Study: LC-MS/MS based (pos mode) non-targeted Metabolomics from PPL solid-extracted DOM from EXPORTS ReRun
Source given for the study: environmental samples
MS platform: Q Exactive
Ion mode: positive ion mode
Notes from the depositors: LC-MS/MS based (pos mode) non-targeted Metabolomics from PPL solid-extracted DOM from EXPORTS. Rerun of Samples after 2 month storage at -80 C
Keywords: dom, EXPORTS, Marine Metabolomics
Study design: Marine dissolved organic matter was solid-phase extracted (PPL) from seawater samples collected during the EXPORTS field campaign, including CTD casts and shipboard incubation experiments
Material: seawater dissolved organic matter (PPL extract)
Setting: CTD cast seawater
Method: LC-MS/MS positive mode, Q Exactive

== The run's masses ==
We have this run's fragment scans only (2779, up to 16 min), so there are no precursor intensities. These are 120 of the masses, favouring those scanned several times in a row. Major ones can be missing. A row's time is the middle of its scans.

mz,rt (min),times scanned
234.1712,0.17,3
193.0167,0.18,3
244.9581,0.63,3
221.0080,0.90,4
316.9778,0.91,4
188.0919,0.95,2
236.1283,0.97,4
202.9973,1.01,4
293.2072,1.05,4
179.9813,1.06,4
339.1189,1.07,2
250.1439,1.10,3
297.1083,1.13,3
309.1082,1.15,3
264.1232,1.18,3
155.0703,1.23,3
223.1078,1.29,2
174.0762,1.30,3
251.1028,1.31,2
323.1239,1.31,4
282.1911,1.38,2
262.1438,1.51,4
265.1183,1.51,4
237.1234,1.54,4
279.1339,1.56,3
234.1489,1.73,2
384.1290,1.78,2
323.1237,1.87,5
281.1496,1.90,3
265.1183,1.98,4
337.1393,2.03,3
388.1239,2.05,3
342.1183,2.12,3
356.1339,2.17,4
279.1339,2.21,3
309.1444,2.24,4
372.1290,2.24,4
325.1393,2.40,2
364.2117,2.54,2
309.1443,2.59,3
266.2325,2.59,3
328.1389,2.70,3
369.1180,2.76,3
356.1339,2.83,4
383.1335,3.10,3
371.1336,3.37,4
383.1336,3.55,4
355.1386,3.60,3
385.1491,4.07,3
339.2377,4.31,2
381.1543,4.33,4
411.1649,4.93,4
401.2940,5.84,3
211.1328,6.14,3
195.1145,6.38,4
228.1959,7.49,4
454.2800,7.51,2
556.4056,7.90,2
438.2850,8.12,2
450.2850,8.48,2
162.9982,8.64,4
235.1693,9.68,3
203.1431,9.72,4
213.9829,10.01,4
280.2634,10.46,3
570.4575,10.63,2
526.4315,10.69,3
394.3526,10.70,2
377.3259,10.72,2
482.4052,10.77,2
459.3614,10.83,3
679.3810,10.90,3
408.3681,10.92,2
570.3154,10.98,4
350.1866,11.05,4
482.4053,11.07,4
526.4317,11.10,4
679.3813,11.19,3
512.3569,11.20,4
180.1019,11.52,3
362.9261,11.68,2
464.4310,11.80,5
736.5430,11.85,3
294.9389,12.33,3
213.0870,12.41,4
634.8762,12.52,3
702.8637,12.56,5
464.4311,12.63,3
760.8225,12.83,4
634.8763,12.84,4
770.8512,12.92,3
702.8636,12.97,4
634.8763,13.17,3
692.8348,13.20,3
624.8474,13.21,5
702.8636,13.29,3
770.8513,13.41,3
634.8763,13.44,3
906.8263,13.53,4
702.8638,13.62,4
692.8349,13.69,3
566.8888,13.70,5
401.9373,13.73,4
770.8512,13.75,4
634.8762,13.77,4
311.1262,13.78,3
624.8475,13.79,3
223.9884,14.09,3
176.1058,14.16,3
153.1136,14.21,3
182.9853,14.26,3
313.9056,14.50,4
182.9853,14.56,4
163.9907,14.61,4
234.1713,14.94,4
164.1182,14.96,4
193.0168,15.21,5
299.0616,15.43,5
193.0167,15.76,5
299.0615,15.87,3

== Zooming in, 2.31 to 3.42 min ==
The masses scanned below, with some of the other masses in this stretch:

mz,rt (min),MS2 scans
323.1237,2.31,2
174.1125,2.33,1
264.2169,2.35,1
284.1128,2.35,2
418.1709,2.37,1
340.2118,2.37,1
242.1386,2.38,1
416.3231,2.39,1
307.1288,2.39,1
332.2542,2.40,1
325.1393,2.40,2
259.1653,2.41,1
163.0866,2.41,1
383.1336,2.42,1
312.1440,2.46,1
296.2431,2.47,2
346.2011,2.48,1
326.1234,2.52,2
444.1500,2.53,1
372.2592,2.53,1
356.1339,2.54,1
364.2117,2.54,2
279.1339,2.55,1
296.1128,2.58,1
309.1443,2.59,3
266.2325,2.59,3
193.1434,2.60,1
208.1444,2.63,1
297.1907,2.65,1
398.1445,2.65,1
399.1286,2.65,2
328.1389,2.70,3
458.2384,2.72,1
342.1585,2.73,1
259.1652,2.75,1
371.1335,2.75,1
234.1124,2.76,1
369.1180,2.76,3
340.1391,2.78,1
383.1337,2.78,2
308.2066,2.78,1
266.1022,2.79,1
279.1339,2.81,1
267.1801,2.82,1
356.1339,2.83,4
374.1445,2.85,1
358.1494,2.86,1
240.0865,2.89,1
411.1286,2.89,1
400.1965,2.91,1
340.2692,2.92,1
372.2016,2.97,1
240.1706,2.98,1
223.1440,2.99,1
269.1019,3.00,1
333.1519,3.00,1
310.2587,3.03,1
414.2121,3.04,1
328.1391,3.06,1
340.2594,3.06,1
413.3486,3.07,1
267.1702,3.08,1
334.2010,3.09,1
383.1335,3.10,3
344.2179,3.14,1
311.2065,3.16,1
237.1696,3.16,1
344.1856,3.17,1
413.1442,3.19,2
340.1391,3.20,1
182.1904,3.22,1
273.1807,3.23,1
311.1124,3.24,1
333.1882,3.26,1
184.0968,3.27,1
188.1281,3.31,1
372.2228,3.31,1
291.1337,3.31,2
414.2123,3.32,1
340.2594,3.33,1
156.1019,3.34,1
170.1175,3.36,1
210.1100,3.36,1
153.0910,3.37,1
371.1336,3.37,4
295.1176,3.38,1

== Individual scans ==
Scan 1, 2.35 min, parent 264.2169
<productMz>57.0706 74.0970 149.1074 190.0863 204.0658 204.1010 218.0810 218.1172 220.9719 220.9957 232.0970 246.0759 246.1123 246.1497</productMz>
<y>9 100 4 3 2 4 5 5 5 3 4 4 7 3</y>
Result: Tentative composition C13H30NO4+. (p = 0.72).
Fragment ions: 57.0706: C4H9+ | 74.0970: C4H12N+

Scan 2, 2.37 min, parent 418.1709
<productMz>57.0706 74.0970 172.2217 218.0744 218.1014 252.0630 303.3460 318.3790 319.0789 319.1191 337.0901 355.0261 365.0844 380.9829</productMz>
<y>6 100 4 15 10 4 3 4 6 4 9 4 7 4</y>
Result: Tentative composition C18H28NO10+. Another ion of the same compound would help confirm this. (p = 0.69).
Fragment ions: 57.0706: C4H9+ | 74.0970: C4H12N+ | 319.1191: C17H19O6+

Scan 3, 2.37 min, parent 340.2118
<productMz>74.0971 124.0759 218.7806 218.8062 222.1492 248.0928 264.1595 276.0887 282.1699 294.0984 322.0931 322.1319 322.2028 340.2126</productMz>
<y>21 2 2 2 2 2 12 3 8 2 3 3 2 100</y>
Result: Tentative composition C18H30NO5+. (p = 0.76).
Fragment ions: 74.0971: C4H12N+ | 124.0759: C7H10NO+ | 222.1492: C13H20NO2+ | 264.1595: C15H22NO3+ (loss of C3H8O2) | 282.1699: C15H24NO4+ (loss of C3H6O) | 322.2028: C18H28NO4+ (loss of H2O) | 340.2126: C18H30NO5+ (precursor)

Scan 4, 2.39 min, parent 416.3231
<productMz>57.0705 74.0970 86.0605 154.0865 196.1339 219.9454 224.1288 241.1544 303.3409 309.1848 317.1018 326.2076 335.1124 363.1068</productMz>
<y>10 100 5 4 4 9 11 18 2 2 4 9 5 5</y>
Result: Low-mass fragments fit 74.0970 C4H12N+. No confident formula. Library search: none.

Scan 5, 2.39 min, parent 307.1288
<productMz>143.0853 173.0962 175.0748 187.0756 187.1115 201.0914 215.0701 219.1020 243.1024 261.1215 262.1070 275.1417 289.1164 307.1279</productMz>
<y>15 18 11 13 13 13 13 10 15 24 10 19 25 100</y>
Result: Tentative composition C15H19N2O5+. This scan alone may not settle the call. (p = 0.80).
Fragment ions: 143.0853: C11H11+ | 173.0962: C12H13O+ | 175.0748: C11H11O2+ | 187.0756: C12H11O2+ | 187.1115: C13H15O+ | 201.0914: C13H13O2+ | 215.0701: C13H11O3+ (loss of C2H8N2O2) | 219.1020: C13H15O3+ (loss of C2H4N2O2) | 262.1070: C14H16NO4+ (loss of CH3NO) | 307.1279: C15H19N2O5+ (precursor)

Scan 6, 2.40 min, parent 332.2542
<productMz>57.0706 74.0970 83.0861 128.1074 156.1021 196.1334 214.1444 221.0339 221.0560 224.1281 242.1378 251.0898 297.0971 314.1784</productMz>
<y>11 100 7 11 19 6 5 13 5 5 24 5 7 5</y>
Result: Tentative composition C16H34N3O4+. Another ion of the same compound would help confirm this. (p = 0.54).
Fragment ions: 57.0706: C4H9+ | 74.0970: C4H12N+ | 83.0861: C6H11+ | 128.1074: C7H14NO+ | 156.1021: C8H14NO2+ | 214.1444: C11H20NO3+

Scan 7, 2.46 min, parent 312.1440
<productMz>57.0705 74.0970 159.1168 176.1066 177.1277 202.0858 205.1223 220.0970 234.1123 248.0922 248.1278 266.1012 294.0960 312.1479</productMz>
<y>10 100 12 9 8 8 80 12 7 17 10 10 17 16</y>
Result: Composition C15H22NO6+; not identified further. (p = 0.99).
Fragment ions: 57.0705: C4H9+ | 74.0970: C4H12N+ | 159.1168: C12H15+ | 176.1066: C11H14NO+ | 177.1277: C12H17O+ | 202.0858: C12H12NO2+ | 205.1223: C13H17O2+ | 220.0970: C12H14NO3+ (loss of C3H8O3) | 234.1123: C13H16NO3+ (loss of C2H6O3) | 248.0922: C13H14NO4+ | 248.1278: C14H18NO3+ (loss of CH2O2 + H2O) | 312.1479: C15H22NO6+ (precursor)
Ranked candidates for C15H21NO6 [M+H]+: Domoic acid, CC(=CC=CC(C)C(=O)O)C1CNC(C(=O)O)C1CC(=O)O: 0.09 | CC(C)CC(NC(Cc1ccc(O)c(O)c1)C(=O)O)C(=O)O: 0.06 | O=C(O)CC(C(=O)O)N(C(=O)C1CCCCC1)C(=O)C1CC1 (in silico): 0.03 | not listed: 0.82

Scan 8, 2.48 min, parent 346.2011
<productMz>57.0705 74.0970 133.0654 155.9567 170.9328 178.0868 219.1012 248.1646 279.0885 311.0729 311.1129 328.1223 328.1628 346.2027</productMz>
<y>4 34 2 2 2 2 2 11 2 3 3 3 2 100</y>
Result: Composition C20H28NO4+; not identified further. (p = 0.93).
Fragment ions: 57.0705: C4H9+ | 74.0970: C4H12N+ | 133.0654: C9H9O+ | 178.0868: C10H12NO2+ | 219.1012: C13H15O3+ | 248.1646: C15H22NO2+ (loss of C5H6O2) | 346.2027: C20H28NO4+ (precursor)

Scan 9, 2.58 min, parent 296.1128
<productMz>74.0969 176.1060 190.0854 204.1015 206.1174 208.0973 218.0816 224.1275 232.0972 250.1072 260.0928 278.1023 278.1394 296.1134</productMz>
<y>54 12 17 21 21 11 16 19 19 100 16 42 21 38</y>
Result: Composition C14H18NO6+; not identified further. (p = 1.00).
Fragment ions: 74.0969: C4H12N+ | 204.1015: C12H14NO2+ (loss of C2H4O4) | 206.1174: C12H16NO2+ (loss of C2H2O4) | 208.0973: C11H14NO3+ (loss of C3H4O3) | 218.0816: C12H12NO3+ (loss of C2H6O3) | 232.0972: C13H14NO3+ (loss of CH2O2 + H2O) | 250.1072: C13H16NO4+ (loss of CH2O2) | 260.0928: C14H14NO4+ (loss of 2 H2O) | 278.1023: C14H16NO5+ (loss of H2O) | 296.1134: C14H18NO6+ (precursor)

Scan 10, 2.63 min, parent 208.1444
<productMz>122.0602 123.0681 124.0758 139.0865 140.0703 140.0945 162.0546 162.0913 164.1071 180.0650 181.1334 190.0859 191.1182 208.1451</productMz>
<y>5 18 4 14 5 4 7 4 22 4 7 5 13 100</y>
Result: Composition C11H18N3O+; not identified further. (p = 0.94).
Fragment ions: 122.0602: C7H8NO+ (loss of C4H10N2) | 123.0681: C7H9NO+• | 124.0758: C7H10NO+ (loss of C4H8N2) | 139.0865: C7H11N2O+ (loss of C4H7N) | 162.0913: C10H12NO+ (loss of CH6N2) | 164.1071: C10H14NO+ (loss of CH4N2) | 181.1334: C10H17N2O+ (loss of HCN) | 191.1182: C11H15N2O+ (loss of NH3) | 208.1451: C11H18N3O+ (precursor)

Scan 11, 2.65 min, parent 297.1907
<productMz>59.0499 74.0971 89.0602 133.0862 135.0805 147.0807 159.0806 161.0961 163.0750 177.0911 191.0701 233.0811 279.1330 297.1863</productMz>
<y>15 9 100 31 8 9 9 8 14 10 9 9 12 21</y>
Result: Composition C13H29O7+; not identified further. (p = 0.95).
Fragment ions: 59.0499: C3H7O+ | 89.0602: C4H9O2+ | 133.0862: C6H13O3+ | 135.0805: C9H11O+ | 147.0807: C10H11O+ | 159.0806: C11H11O+ | 161.0961: C11H13O+ | 163.0750: C10H11O2+
Ranked candidates for C13H28O7 [M+H]+: hexaethylene glycol monomethyl ether, COCCOCCOCCOCCOCCOCCO: 0.20 | CC(O)COCCOCCOCCOCCOCCO: 0.03 | COCCOCCOCCOCCOCOCCOC: 0.03 | not listed: 0.74

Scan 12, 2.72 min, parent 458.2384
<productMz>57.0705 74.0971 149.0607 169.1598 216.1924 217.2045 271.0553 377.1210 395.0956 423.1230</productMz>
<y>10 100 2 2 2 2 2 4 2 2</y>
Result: Low-mass fragments fit 74.0971 C4H12N+. Tentative formulas, best first: C22H36NO9+ 0.21. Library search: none.

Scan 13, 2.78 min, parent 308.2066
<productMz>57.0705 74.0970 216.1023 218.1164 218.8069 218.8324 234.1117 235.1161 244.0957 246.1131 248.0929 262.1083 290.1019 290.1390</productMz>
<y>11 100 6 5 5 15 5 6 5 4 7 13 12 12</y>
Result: Composition C14H30NO6+; not identified further. Another ion of the same compound would help confirm this. (p = 0.95).
Fragment ions: 57.0705: C4H9+ | 74.0970: C4H12N+

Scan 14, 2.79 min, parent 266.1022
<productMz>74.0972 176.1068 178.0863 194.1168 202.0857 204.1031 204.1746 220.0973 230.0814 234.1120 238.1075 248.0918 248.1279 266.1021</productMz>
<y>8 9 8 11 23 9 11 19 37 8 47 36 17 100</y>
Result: Composition C13H16NO5+; not identified further. (p = 0.99).
Fragment ions: 176.1068: C11H14NO+ (loss of C2H2O4) | 178.0863: C10H12NO2+ (loss of C3H4O3) | 202.0857: C12H12NO2+ (loss of CH2O2 + H2O) | 204.1031: C12H14NO2+ (loss of CH2O3) | 220.0973: C12H14NO3+ (loss of CH2O2) | 230.0814: C13H12NO3+ (loss of 2 H2O) | 238.1075: C12H16NO4+ (loss of CO) | 248.0918: C13H14NO4+ (loss of H2O) | 266.1021: C13H16NO5+ (precursor)

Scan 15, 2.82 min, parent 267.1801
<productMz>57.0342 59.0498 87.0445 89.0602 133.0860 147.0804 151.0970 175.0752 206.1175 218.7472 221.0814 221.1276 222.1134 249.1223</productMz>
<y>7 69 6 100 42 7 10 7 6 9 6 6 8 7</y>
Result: Ion C12H27O6+, likely [M+H]+ of C12H26O6; structure open. (p = 0.98).
Fragment ions: 57.0342: C3H5O+ | 59.0498: C3H7O+ | 87.0445: C4H7O2+ | 89.0602: C4H9O2+ | 133.0860: C6H13O3+ | 151.0970: C6H15O4+

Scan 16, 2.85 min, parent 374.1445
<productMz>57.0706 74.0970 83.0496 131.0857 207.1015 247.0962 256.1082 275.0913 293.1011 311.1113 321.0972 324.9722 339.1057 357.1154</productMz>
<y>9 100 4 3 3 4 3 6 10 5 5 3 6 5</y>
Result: Composition C16H24NO9+; not identified further. Another ion of the same compound would help confirm this. (p = 0.91).
Fragment ions: 57.0706: C4H9+ | 74.0970: C4H12N+ | 247.0962: C14H15O4+ | 275.0913: C15H15O5+ | 321.0972: C16H17O7+ (loss of 2 H2O + NH3)

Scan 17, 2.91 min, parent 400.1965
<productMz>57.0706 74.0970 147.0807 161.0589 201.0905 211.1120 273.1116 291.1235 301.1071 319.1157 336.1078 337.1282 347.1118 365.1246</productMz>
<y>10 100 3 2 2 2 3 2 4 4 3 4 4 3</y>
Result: Tentative composition C19H30NO8+. (p = 0.85).
Fragment ions: 57.0706: C4H9+

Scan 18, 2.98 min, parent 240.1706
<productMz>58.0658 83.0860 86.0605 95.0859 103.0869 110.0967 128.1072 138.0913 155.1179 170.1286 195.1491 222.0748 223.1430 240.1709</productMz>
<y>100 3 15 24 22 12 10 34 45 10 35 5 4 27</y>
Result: Composition C12H22N3O2+; not identified further. (p = 0.94).
Fragment ions: 58.0658: C3H8N+ | 86.0605: C4H8NO+ | 95.0859: C7H11+ | 103.0869: C4H11N2O+ | 110.0967: C7H12N+ | 128.1072: C7H14NO+ | 138.0913: C8H12NO+ | 155.1179: C8H15N2O+ (loss of C4H7NO) | 170.1286: C8H16N3O+ (loss of C4H6O) | 195.1491: C11H19N2O+ (loss of CH3NO) | 240.1709: C12H22N3O2+ (precursor)

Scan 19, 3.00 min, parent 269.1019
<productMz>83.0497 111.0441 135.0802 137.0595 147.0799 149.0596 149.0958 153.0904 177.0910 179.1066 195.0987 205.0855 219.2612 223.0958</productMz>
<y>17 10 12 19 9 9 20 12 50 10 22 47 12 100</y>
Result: Ion C13H17O6+, likely [M+H]+ of C13H16O6; structure open. (p = 0.84).
Fragment ions: 83.0497: C5H7O+ | 111.0441: C6H7O2+ | 135.0802: C9H11O+ | 137.0595: C8H9O2+ | 147.0799: C10H11O+ | 149.0596: C9H9O2+ | 149.0958: C10H13O+ | 153.0904: C9H13O2+ | 177.0910: C11H13O2+ (loss of C2H4O4) | 179.1066: C11H15O2+ (loss of C2H2O4) | 205.0855: C12H13O3+ (loss of CH2O2 + H2O)

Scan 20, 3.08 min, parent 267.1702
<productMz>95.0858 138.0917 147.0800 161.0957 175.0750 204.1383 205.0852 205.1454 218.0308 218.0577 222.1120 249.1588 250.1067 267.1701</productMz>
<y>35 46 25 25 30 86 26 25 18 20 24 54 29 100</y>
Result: Tentative composition C14H23N2O3+. (p = 0.82).
Fragment ions: 95.0858: C7H11+ | 138.0917: C8H12NO+ | 147.0800: C10H11O+ | 161.0957: C11H13O+ | 175.0750: C11H11O2+ | 204.1383: C13H18NO+ (loss of CH5NO2) | 222.1120: C12H16NO3+ (loss of C2H7N) | 267.1701: C14H23N2O3+ (precursor)

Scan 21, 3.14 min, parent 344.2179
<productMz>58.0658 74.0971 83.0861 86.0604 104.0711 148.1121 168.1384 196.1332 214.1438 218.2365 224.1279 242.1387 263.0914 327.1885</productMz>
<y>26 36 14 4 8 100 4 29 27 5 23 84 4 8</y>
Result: Tentative composition C16H30N3O5+. (p = 0.51).
Fragment ions: 58.0658: C3H8N+ | 74.0971: C4H12N+ | 83.0861: C6H11+ | 104.0711: C4H10NO2+ | 148.1121: C10H14N+ | 196.1332: C11H18NO2+ | 214.1438: C11H20NO3+ | 224.1279: C12H18NO3+ | 242.1387: C12H20NO4+

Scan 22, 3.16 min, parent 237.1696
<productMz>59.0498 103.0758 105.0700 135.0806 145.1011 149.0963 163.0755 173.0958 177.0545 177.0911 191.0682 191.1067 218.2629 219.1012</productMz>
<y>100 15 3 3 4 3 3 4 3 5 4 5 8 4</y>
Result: Ion C11H25O5+, likely [M+H]+ of C11H24O5; structure open. (p = 0.89). Class: Organooxygen compounds.
Fragment ions: 59.0498: C3H7O+ | 103.0758: C5H11O2+

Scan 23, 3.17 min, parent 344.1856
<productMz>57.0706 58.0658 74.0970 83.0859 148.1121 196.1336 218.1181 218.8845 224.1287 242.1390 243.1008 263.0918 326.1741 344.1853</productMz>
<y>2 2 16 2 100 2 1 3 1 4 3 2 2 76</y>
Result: Composition C20H26NO4+; not identified further. (p = 1.00).
Fragment ions: 74.0970: C4H12N+ | 148.1121: C10H14N+ | 242.1390: C12H20NO4+ | 344.1853: C20H26NO4+ (precursor)

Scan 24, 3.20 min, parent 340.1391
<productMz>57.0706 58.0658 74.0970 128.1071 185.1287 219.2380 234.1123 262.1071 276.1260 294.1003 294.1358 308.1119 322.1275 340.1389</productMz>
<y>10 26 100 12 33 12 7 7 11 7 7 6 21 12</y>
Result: Composition C16H22NO7+; not identified further. (p = 0.92).
Fragment ions: 57.0706: C4H9+ | 58.0658: C3H8N+ | 74.0970: C4H12N+ | 128.1071: C7H14NO+ | 234.1123: C13H16NO3+ | 262.1071: C14H16NO4+ (loss of C2H6O3) | 340.1389: C16H22NO7+ (precursor)

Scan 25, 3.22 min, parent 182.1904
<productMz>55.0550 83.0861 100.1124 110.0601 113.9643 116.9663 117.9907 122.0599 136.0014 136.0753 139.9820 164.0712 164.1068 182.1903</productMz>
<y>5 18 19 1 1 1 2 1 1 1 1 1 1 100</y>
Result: Composition C12H24N+; not identified further. (p = 1.00).
Fragment ions: 55.0550: C4H7+ | 83.0861: C6H11+ (loss of C6H13N) | 100.1124: C6H14N+ (loss of C6H10) | 182.1903: C12H24N+ (precursor)

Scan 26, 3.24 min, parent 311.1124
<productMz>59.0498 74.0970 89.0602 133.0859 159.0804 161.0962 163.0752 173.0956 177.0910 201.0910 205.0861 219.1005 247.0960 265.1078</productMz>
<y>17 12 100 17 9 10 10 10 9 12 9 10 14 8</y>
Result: Ion C15H19O7+, likely [M+H]+ of C15H18O7; structure open. (p = 0.96).
Fragment ions: 59.0498: C3H7O+ | 89.0602: C4H9O2+ | 133.0859: C6H13O3+ | 159.0804: C11H11O+ | 161.0962: C11H13O+ | 163.0752: C10H11O2+ | 173.0956: C12H13O+ | 177.0910: C11H13O2+ | 201.0910: C13H13O2+ | 205.0861: C12H13O3+ | 247.0960: C14H15O4+ (loss of CH2O2 + H2O) | 265.1078: C14H17O5+ (loss of CH2O2)

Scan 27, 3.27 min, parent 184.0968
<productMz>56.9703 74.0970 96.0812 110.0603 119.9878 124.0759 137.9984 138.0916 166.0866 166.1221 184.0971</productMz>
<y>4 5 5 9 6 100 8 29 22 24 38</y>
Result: Composition C9H14NO3+; not identified further. (p = 1.00).
Fragment ions: 96.0812: C6H10N+ (loss of C3H4O3) | 110.0603: C6H8NO+ (loss of C3H6O2) | 124.0759: C7H10NO+ (loss of C2H4O2) | 138.0916: C8H12NO+ (loss of CH2O2) | 166.0866: C9H12NO2+ (loss of H2O) | 184.0971: C9H14NO3+ (precursor)

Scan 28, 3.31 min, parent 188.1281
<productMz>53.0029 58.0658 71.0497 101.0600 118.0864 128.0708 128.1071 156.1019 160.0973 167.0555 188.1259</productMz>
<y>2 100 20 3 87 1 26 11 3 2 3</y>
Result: Ion C9H18NO3+, likely [M+H]+ of C9H17NO3; structure open. (p = 0.96).
Fragment ions: 58.0658: C3H8N+ | 71.0497: C4H7O+ | 118.0864: C5H12NO2+ (loss of C4H6O) | 128.1071: C7H14NO+ (loss of C2H4O2) | 156.1019: C8H14NO2+ (loss of CH4O)

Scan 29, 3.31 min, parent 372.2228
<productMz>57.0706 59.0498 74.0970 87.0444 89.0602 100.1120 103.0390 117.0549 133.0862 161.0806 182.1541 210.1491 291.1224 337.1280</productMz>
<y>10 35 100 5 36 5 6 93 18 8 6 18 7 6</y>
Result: Composition C15H34NO9+; not identified further. (p = 0.99).
Fragment ions: 57.0706: C4H9+ | 59.0498: C3H7O+ | 87.0444: C4H7O2+ | 89.0602: C4H9O2+ | 103.0390: C4H7O3+ | 117.0549: C5H9O3+ | 133.0862: C6H13O3+ | 161.0806: C7H13O4+ | 182.1541: C11H20NO+ | 210.1491: C12H20NO2+

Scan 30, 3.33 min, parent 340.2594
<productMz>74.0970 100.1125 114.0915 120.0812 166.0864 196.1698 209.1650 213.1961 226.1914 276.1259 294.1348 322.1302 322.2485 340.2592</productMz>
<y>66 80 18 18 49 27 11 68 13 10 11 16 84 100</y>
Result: Composition C18H34N3O3+; not identified further. (p = 0.96).
Fragment ions: 74.0970: C4H12N+ | 100.1125: C6H14N+ | 114.0915: C6H12NO+ | 120.0812: C8H10N+ | 166.0864: C9H12NO2+ | 196.1698: C12H22NO+ | 209.1650: C12H21N2O+ | 213.1961: C12H25N2O+ | 226.1914: C12H24N3O+ | 322.2485: C18H32N3O2+ (loss of H2O) | 340.2592: C18H34N3O3+ (precursor)

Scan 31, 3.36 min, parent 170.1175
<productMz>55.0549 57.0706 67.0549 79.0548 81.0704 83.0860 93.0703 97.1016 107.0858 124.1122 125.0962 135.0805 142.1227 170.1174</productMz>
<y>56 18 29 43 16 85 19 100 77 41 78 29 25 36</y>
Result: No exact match. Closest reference: Azelaic acid, O=C(O)CCCCCCCC(=O)O ([M+H-H2O]+ 171.1016), shifted by -0.9840 (+HN -O). That gives C9H16NO2+. The scaffold is a hypothesis.
Fragment ions: 55.0549: C4H7+ | 67.0549: C5H7+ | 79.0548: C6H7+ (loss of C3H9NO2) | 81.0704: C6H9+ (loss of C3H7NO2) | 83.0860: C6H11+ (loss of C3H5NO2) | 93.0703: C7H9+ (loss of C2H7NO2) | 97.1016: C7H13+ (loss of C2H3NO2) | 107.0858: C8H11+ (loss of CH5NO2) | 124.1122: C8H14N+ (loss of CH2O2) | 125.0962: C8H13O+ (loss of CH3NO) | 135.0805: C9H11O+ (loss of H2O + NH3) | 170.1174: C9H16NO2+ (precursor)

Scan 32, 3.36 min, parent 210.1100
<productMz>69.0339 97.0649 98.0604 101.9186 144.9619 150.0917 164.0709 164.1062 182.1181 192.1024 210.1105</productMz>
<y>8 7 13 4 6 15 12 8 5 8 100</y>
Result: Elutes with scan 28, and the two masses fit one molecule, C9H17NO3, as [M+H]+ there and [M+Na]+ here. So this ion is probably C9H17NNaO3+.
Fragment ions: 69.0339: C4H5O+ | 97.0649: C6H9O+ | 98.0604: C5H8NO+ | 150.0917: C9H12NO+ | 210.1105: C9H17NNaO3+ (precursor)

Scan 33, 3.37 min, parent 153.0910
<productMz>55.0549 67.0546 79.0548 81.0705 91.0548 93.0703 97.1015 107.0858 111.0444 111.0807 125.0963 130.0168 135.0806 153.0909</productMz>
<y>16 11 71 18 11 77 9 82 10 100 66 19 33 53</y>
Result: Composition C9H13O2+; not identified further. (p = 1.00).
Fragment ions: 55.0549: C4H7+ (loss of C5H6O2) | 67.0546: C5H7+ (loss of C4H6O2) | 79.0548: C6H7+ (loss of C3H6O2) | 81.0705: C6H9+ (loss of C3H4O2) | 91.0548: C7H7+ (loss of C2H6O2) | 93.0703: C7H9+ (loss of C2H4O2) | 97.1015: C7H13+ (loss of C2O2) | 107.0858: C8H11+ (loss of CH2O2) | 111.0444: C6H7O2+ (loss of C3H6) | 111.0807: C7H11O+ (loss of C2H2O) | 125.0963: C8H13O+ (loss of CO) | 135.0806: C9H11O+ (loss of H2O) | 153.0909: C9H13O2+ (precursor)

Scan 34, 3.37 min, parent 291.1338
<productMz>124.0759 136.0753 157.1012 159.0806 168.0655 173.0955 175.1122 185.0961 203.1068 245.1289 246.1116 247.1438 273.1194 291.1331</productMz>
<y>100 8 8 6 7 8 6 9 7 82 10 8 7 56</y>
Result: Ion C15H19N2O4+, likely [M+H]+ of C15H18N2O4; structure open. (p = 0.75).
Fragment ions: 124.0759: C7H10NO+ | 136.0753: C8H10NO+ | 157.1012: C12H13+ | 159.0806: C11H11O+ | 168.0655: C8H10NO3+ | 173.0955: C12H13O+ | 175.1122: C12H15O+ | 185.0961: C13H13O+ | 203.1068: C13H15O2+ (loss of C2H4N2O2) | 245.1289: C14H17N2O2+ (loss of CH2O2) | 247.1438: C14H19N2O2+ (loss of CO2) | 291.1331: C15H19N2O4+ (precursor)

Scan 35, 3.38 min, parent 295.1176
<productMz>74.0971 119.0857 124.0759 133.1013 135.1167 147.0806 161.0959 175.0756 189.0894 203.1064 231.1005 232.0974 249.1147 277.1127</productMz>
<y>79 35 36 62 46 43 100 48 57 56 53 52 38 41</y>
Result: Ion C15H19O6+, likely [M+H]+ of C15H18O6; structure open. (p = 0.94).
Fragment ions: 119.0857: C9H11+ | 133.1013: C10H13+ | 135.1167: C10H15+ | 147.0806: C10H11O+ | 161.0959: C11H13O+ | 175.0756: C11H11O2+ | 203.1064: C13H15O2+ (loss of C2H4O4)

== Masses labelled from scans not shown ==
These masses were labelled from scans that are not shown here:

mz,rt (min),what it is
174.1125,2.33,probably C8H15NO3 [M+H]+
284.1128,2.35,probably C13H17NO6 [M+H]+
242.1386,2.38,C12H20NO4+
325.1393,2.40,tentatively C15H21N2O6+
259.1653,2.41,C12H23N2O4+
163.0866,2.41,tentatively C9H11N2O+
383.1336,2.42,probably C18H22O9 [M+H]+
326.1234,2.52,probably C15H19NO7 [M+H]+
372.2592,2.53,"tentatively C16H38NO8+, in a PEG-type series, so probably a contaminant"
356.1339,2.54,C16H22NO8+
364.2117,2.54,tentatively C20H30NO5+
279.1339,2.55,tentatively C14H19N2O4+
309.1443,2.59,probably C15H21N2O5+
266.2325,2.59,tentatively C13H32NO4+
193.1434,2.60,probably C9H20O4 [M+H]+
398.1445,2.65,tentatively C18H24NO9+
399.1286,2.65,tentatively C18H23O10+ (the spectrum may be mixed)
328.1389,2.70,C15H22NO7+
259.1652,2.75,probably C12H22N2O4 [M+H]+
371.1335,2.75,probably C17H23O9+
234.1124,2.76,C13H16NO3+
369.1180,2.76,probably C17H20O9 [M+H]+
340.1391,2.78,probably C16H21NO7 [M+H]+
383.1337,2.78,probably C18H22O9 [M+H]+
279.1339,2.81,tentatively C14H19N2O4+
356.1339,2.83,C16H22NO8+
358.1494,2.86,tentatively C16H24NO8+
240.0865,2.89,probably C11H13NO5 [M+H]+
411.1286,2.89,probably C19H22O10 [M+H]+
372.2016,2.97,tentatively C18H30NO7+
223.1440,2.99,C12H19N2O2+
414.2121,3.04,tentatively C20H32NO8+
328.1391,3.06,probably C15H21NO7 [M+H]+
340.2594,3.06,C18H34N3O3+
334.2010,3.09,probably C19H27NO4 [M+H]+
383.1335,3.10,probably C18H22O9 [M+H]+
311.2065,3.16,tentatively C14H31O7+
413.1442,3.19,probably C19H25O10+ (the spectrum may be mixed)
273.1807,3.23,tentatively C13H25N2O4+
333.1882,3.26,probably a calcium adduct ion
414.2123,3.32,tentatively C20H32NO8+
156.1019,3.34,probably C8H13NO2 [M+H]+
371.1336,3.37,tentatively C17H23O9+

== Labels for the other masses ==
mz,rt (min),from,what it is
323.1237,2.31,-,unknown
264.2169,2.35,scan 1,tentatively C13H30NO4+
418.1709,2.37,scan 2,tentatively C18H28NO10+
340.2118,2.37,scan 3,tentatively C18H30NO5+
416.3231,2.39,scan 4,unknown
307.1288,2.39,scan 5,tentatively C15H19N2O5+
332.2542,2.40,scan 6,tentatively C16H34N3O4+
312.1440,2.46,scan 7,C15H22NO6+
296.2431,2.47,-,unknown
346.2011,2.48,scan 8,C20H28NO4+
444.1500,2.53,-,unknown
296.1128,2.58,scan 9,C14H18NO6+
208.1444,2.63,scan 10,C11H18N3O+
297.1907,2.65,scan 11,C13H29O7+
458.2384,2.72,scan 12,unknown
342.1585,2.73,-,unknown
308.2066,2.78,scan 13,probably C14H30NO6+
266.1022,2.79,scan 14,C13H16NO5+
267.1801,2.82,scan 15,probably C12H26O6 [M+H]+
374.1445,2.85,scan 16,probably C16H24NO9+
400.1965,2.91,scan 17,tentatively C19H30NO8+
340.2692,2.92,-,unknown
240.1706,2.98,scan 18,C12H22N3O2+
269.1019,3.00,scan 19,probably C13H16O6 [M+H]+
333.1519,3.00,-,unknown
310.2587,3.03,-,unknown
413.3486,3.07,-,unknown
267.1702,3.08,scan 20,tentatively C14H23N2O3+
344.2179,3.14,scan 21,tentatively C16H30N3O5+
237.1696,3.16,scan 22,probably C11H24O5 [M+H]+
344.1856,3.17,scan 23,C20H26NO4+
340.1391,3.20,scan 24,C16H22NO7+
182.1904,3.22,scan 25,C12H24N+
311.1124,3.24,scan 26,probably C15H18O7 [M+H]+
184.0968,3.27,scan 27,C9H14NO3+
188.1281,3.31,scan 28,probably C9H17NO3 [M+H]+
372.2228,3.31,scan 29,C15H34NO9+
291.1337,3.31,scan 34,probably C15H18N2O4 [M+H]+
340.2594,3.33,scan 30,C18H34N3O3+
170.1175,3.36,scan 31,C9H16NO2+
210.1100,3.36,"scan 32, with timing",probably [M+Na]+ of the molecule that gives 188.1281 (C9H17NO3)
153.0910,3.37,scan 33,C9H13O2+
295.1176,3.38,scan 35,probably C15H18O6 [M+H]+

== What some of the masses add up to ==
- At 3.31 min, 2 masses probably come from one molecule, C9H17NO3: 188.1281 [M+H]+ and 210.1100 [M+Na]+.